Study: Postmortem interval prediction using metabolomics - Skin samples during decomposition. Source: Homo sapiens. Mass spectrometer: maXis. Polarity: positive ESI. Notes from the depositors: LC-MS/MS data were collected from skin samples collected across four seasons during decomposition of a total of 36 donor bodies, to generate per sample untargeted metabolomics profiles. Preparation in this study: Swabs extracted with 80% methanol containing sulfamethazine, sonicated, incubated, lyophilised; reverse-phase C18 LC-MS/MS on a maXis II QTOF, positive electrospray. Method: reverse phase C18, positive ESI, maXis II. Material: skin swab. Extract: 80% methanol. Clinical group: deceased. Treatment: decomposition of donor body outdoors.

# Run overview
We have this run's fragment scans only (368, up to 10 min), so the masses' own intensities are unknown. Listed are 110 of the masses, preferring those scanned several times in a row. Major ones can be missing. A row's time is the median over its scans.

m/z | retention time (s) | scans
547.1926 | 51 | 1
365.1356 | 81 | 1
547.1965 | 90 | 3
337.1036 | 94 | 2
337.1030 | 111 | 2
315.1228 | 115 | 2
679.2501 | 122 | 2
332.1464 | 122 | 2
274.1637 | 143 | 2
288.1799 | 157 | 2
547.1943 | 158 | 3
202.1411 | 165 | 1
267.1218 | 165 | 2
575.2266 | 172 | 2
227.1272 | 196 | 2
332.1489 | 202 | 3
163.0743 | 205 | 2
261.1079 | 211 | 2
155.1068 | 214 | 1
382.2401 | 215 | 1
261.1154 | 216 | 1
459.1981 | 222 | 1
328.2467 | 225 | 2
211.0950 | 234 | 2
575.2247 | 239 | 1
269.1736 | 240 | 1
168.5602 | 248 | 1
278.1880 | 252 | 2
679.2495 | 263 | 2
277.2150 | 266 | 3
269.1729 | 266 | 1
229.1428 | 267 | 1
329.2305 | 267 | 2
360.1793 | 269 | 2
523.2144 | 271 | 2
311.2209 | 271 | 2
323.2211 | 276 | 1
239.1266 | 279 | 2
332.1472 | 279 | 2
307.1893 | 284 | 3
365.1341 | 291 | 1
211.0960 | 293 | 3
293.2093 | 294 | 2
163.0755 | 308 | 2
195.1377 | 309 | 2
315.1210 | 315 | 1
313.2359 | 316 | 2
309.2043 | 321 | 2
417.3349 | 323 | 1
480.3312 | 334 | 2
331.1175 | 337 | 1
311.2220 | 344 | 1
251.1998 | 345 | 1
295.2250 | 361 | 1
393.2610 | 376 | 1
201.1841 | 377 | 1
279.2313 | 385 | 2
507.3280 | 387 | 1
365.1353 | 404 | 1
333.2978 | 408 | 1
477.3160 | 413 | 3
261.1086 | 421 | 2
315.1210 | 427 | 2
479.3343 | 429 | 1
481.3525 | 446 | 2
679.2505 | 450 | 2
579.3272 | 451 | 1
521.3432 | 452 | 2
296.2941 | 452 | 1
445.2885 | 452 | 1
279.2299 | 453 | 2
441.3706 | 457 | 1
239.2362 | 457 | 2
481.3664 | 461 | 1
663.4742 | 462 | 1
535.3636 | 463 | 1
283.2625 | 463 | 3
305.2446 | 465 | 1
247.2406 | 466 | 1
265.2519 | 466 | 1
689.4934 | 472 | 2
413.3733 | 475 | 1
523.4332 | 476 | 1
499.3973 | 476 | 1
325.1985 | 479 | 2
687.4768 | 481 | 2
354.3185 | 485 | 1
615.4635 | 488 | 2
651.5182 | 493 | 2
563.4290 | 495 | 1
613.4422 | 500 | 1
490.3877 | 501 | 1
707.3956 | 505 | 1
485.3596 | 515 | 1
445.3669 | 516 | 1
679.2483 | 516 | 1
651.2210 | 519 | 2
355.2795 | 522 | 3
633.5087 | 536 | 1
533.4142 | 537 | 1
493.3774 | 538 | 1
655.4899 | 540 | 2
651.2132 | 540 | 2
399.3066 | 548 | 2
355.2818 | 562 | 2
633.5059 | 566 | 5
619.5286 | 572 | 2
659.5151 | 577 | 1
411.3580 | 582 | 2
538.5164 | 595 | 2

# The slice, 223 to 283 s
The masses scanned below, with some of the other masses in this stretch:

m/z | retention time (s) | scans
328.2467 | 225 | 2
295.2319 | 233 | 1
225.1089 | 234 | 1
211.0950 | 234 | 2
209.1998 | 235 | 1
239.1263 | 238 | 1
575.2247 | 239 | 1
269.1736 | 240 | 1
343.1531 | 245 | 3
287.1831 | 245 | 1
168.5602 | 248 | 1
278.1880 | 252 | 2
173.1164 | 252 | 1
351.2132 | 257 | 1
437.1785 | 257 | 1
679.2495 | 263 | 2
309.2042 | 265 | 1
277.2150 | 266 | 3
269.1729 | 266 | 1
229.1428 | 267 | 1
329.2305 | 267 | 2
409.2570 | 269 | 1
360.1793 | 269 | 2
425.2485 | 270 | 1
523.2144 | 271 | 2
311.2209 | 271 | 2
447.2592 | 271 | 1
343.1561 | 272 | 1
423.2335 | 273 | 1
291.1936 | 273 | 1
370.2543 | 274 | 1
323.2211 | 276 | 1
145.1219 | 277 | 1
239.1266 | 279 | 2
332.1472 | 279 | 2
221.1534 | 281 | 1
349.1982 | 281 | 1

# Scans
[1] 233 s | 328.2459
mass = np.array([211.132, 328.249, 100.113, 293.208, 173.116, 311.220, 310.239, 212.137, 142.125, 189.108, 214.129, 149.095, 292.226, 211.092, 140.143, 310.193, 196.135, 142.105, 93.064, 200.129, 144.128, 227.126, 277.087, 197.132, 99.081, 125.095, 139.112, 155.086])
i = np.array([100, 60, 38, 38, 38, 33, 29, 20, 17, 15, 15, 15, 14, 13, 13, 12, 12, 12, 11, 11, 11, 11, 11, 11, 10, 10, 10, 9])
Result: Ion formula probably C18H34NO4+.
Ranked candidates:
- CCN(CC)CCOC(=O)C(CC1CCCO1)CC1CCCO1 as [M+H]+ (0.13)
- 5-hydroxy-2-(1-hydroxydodecylidene)cyclohexane-1,3-dione, CCCCCCCCCCCC(O)=C1C(=O)CC(O)CC1=O as [M+NH4]+ (0.04)
- curvularide B, CCC(O)CC(C)C1OC1(C)C=CC(=O)NC(CO)C(C)CC as [M+H]+ (0.03)
- something else (0.80)
Annotated peaks:
- 99.081: C6H11O+
- 100.113: C6H14N+
- 125.095: C8H13O+
- 139.112: C9H15O+
- 140.143: C9H18N+
- 149.095: C10H13O+
- 155.086: C12H11+
- 173.116: C9H17O3+
- 196.135: C11H18NO2+
- 197.132: C15H17+
- 200.129: C10H18NO3+
- 211.132: C12H19O3+
- 227.126: C12H19O4+
- 292.226: C18H30NO2+ loss of 2 H2O
- 310.239: C18H32NO3+ loss of H2O
- 311.220: C18H31O4+ loss of NH3
- 328.249: precursor

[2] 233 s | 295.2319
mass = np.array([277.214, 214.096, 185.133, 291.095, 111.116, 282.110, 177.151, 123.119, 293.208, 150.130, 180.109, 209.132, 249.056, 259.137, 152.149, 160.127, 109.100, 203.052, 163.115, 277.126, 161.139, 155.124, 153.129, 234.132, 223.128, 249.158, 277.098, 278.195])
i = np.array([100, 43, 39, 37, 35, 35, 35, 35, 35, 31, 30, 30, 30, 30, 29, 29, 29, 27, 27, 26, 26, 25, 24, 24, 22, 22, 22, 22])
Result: Fragments with one fitting formula: 161.139 C6H17N4O+, 111.116 C8H15+.

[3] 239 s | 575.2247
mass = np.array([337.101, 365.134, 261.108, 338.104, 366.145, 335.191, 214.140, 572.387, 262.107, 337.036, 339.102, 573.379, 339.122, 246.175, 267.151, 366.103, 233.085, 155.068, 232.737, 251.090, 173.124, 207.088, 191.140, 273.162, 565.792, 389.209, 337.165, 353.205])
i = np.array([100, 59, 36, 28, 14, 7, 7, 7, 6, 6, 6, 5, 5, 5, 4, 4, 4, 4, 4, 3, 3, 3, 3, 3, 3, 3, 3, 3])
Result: Ion C31H36NaO9+, likely [M+Na]+ of C31H36O9; structure open.
Annotated peaks:
- 261.108: C13H18NaO4+
- 337.101: C18H18NaO5+
- 365.134: C20H22NaO5+

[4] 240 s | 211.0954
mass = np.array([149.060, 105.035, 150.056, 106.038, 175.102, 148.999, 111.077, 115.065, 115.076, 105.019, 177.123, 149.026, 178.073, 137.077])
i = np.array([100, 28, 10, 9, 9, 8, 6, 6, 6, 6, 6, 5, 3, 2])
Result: Likely 2-(2-Hydroxyethoxy)ethyl benzoate, O=C(OCCOCCO)c1ccccc1 (C11H14O4, [M+H]+). Likely class: Benzene and substituted derivatives. A better scan would help confirm this.
Ranked candidates for C11H14O4 [M+H]+:
- 2-(2-Hydroxyethoxy)ethyl benzoate, O=C(OCCOCCO)c1ccccc1 (0.77)
- something else (0.23)
Annotated peaks:
- 105.019: C3H5O4+
- 105.035: C7H5O+ benzoyl
- 115.076: C6H11O2+ loss of C5H4O2
- 149.060: C9H9O2+ (piece *CCOC(=O)c1ccccc1)

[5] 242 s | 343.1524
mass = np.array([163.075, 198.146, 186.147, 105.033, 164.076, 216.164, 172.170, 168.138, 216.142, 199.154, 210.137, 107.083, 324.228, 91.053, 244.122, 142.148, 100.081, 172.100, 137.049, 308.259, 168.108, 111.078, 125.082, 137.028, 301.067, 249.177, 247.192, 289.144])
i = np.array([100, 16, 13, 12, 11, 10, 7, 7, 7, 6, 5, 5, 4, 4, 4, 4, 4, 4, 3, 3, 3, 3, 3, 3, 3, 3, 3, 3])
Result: Likely Di(propylene glycol) dibenzoate, CC(COCC(C)OC(=O)c1ccccc1)OC(=O)c1ccccc1 (C20H22O5, [M+H]+).
Ranked candidates for C20H22O5 [M+H]+:
- Di(propylene glycol) dibenzoate, CC(COCC(C)OC(=O)c1ccccc1)OC(=O)c1ccccc1 (0.80)
- 2-(2-benzoyloxypropoxy)propyl benzoate, CC(COC(=O)c1ccccc1)OCC(C)OC(=O)c1ccccc1 (0.05)
- something else (0.15)
Annotated peaks:
- 91.053: C7H7+
- 105.033: C7H5O+ benzoyl
- 163.075: C10H11O2+ (piece *CC(C)OC(=O)c1ccccc1)

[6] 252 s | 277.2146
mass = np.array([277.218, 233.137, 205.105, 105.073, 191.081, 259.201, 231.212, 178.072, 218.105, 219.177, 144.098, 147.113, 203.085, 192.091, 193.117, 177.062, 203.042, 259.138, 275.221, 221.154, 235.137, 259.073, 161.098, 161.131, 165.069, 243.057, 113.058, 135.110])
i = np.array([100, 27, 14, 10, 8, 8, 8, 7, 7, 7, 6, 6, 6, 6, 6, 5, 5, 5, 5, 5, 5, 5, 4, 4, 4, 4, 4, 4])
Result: Ion formula probably C18H29O2+. A better scan would help confirm this.

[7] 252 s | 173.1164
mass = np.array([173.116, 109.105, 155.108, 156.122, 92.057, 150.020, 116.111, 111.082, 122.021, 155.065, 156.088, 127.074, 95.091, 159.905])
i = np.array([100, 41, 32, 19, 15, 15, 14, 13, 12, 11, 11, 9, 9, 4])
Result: Ion formula probably C9H17O3+.

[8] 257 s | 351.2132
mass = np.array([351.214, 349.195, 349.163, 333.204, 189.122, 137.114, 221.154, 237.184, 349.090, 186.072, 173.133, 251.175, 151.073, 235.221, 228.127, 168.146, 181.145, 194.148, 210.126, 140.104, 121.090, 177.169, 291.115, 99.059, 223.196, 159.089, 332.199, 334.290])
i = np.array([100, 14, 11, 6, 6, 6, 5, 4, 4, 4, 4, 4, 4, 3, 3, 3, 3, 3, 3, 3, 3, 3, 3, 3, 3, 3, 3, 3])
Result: Ion formula probably C20H31O5+. A better scan would help confirm this.

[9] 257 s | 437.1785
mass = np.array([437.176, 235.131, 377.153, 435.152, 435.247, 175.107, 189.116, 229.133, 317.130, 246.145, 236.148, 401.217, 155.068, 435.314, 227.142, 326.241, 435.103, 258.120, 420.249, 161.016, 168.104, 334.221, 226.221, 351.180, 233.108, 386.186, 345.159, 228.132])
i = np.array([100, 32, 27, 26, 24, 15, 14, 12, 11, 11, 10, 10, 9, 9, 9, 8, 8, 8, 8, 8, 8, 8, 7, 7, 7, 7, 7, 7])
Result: Ion formula probably C20H30NaO9+. A better scan would help confirm this.

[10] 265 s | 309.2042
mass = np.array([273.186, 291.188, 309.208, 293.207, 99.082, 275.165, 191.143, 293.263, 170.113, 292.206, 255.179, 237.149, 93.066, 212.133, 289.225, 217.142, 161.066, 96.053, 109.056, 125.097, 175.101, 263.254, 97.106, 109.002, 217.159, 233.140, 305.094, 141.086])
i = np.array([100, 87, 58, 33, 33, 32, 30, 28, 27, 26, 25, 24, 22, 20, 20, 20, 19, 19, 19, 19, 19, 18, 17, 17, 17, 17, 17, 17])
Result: Ion formula probably C18H29O4+. A better scan would help confirm this. Much of the strong signal is not assigned to this ion.

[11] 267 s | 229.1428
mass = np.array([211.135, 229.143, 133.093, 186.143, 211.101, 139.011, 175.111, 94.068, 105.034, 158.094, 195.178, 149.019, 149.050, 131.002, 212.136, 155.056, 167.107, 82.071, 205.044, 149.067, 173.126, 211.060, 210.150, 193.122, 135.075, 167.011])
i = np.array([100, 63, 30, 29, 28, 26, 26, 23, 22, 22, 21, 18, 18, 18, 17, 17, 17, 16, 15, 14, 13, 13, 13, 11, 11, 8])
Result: Composition C12H21O4+; not identified further. A better scan would help confirm this. Much of the strong signal is not assigned to this ion.

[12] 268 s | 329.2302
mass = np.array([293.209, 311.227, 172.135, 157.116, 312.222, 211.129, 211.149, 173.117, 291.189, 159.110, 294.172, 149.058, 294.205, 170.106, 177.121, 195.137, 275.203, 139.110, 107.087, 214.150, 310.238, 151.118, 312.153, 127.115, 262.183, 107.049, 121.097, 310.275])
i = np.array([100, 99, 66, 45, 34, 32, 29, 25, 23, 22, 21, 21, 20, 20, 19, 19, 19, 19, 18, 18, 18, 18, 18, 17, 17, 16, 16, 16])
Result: Ion formula probably C18H33O5+. A better scan would help confirm this. Much of the strong signal is not assigned to this ion.

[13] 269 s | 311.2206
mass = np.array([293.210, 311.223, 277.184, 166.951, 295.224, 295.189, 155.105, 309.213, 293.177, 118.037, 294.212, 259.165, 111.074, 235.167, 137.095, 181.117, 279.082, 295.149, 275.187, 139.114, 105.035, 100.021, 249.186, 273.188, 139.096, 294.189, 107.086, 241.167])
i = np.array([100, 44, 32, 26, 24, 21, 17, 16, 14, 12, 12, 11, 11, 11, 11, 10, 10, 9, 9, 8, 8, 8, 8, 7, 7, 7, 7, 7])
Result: Composition C18H31O4+; not identified further. A better scan would help confirm this.

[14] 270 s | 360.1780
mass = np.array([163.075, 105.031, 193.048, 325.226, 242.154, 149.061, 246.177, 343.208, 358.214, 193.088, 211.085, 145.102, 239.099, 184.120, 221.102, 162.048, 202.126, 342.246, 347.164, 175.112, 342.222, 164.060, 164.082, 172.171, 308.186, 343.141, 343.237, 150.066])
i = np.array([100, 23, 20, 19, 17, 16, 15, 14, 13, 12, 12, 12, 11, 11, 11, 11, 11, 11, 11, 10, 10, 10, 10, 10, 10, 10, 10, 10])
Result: Ion C20H26NO5+, likely [M+H]+ of C20H25NO5; structure open. A better scan would help confirm this.
Annotated peaks:
- 145.102: C11H13+
- 149.061: C9H9O2+
- 163.075: C10H11O2+
- 175.112: C12H15O+
- 193.048: C10H9O4+
- 193.088: C11H13O3+
- 242.154: C16H20NO+

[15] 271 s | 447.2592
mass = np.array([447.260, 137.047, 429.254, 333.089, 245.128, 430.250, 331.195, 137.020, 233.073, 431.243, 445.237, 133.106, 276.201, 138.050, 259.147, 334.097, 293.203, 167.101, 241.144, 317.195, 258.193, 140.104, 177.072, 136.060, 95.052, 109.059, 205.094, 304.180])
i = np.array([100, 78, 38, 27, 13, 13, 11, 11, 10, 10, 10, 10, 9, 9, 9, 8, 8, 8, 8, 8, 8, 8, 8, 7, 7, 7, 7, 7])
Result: Ion formula probably C22H39O9+. A better scan would help confirm this.

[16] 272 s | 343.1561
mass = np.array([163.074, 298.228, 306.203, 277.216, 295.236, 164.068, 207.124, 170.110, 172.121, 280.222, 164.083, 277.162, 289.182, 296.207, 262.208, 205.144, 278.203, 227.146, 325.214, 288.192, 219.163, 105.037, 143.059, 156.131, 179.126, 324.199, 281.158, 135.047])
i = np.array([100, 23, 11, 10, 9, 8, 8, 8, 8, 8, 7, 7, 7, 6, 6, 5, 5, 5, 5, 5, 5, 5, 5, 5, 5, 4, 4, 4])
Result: Tentatively Di(propylene glycol) dibenzoate, CC(COCC(C)OC(=O)c1ccccc1)OC(=O)c1ccccc1 or a related isomer (C20H22O5, [M+H]+).
Ranked candidates for C20H22O5 [M+H]+:
- Di(propylene glycol) dibenzoate, CC(COCC(C)OC(=O)c1ccccc1)OC(=O)c1ccccc1 (0.43)
- something else (0.57)
Annotated peaks:
- 163.074: C10H11O2+

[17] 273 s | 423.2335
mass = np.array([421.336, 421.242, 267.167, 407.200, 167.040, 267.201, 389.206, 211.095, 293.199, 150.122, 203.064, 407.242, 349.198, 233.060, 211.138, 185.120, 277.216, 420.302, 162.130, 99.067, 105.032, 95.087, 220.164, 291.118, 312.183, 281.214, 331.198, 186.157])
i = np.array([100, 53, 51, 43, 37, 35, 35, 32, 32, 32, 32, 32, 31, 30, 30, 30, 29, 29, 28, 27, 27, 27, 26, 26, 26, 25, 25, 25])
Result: Fragments with one fitting formula: 150.122 C5H16N3O2+, 95.087 C7H11+.

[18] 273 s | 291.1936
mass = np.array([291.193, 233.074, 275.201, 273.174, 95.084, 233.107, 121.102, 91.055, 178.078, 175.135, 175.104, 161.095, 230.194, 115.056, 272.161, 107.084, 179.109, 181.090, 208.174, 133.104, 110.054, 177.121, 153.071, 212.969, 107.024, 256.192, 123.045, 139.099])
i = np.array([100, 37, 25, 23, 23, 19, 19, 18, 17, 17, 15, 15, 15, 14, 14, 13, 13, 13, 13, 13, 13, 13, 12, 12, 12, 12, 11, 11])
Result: Composition C18H27O3+; not identified further. A better scan would help confirm this. Much of the strong signal is not assigned to this ion.

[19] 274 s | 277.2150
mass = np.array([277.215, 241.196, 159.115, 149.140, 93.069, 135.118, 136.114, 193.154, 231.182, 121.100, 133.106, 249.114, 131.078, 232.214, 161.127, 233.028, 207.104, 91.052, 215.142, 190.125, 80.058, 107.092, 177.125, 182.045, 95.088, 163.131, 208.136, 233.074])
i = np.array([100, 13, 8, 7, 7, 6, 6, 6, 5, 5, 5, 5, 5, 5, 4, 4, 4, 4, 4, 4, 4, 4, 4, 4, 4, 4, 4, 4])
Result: Ion formula probably C18H29O2+.

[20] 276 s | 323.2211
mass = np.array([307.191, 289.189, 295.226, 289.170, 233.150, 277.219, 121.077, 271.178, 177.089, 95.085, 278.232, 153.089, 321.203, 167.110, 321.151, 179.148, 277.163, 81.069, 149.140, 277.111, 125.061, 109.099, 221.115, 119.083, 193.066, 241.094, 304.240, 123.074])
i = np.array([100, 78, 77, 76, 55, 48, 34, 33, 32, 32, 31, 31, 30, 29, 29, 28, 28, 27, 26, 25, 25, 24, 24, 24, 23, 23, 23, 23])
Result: Ion formula probably C19H31O4+. Much of the strong signal is not assigned to this ion.

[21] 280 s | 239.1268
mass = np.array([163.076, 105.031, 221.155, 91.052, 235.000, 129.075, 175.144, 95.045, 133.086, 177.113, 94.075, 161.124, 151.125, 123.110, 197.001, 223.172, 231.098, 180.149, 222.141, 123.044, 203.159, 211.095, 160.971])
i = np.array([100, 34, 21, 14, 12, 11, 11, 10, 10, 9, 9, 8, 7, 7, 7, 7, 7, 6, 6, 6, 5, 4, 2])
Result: Composition C13H19O4+; not identified further. A better scan would help confirm this.

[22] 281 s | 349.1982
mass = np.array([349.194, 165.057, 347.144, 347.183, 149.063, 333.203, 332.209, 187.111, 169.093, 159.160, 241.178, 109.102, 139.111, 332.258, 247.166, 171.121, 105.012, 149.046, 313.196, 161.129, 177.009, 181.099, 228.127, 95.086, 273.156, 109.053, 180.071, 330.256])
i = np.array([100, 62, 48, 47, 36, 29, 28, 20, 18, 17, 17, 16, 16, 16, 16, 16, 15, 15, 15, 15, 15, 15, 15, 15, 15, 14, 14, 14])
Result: Fragments with one fitting formula: 159.160 C7H19N4+, 109.102 C8H13+, 95.086 C7H11+.

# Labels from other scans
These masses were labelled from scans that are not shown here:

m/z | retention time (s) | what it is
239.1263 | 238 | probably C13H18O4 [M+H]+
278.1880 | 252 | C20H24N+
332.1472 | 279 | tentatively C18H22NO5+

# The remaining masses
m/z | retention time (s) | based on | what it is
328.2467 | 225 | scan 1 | tentatively C18H34NO4+
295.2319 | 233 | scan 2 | unknown
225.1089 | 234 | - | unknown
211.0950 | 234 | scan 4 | likely 2-(2-Hydroxyethoxy)ethyl benzoate, C11H14O4 [M+H]+, usually a lab contaminant
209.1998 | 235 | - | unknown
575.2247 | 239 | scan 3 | probably C31H36O9 [M+Na]+
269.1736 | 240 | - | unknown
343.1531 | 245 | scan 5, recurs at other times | likely Di(propylene glycol) dibenzoate, C20H22O5 [M+H]+, usually a lab contaminant (perhaps background, or a peak's tail)
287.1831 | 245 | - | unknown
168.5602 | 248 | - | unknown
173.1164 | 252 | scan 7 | tentatively C9H17O3+
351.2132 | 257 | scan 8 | tentatively C20H31O5+
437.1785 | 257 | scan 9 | tentatively C20H30NaO9+
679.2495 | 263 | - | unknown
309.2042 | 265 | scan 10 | tentatively C18H29O4+ (the spectrum may be mixed)
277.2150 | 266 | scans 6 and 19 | tentatively C18H29O2+
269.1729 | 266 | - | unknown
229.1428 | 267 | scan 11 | probably C12H21O4+ (the spectrum may be mixed)
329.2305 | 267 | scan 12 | tentatively C18H33O5+ (the spectrum may be mixed)
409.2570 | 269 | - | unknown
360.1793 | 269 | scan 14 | probably C20H25NO5 [M+H]+
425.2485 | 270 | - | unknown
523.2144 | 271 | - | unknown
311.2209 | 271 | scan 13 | probably C18H31O4+
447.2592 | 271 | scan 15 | tentatively C22H39O9+
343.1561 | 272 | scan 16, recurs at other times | tentatively Di(propylene glycol) dibenzoate or an isomer, C20H22O5 [M+H]+, usually a lab contaminant (perhaps background, or a peak's tail)
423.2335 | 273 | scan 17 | unknown
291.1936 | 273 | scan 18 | probably C18H27O3+ (the spectrum may be mixed)
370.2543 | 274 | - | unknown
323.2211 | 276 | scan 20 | tentatively C19H31O4+ (the spectrum may be mixed)
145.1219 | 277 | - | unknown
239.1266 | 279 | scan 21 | probably C13H19O4+
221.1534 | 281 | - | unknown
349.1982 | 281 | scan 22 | unknown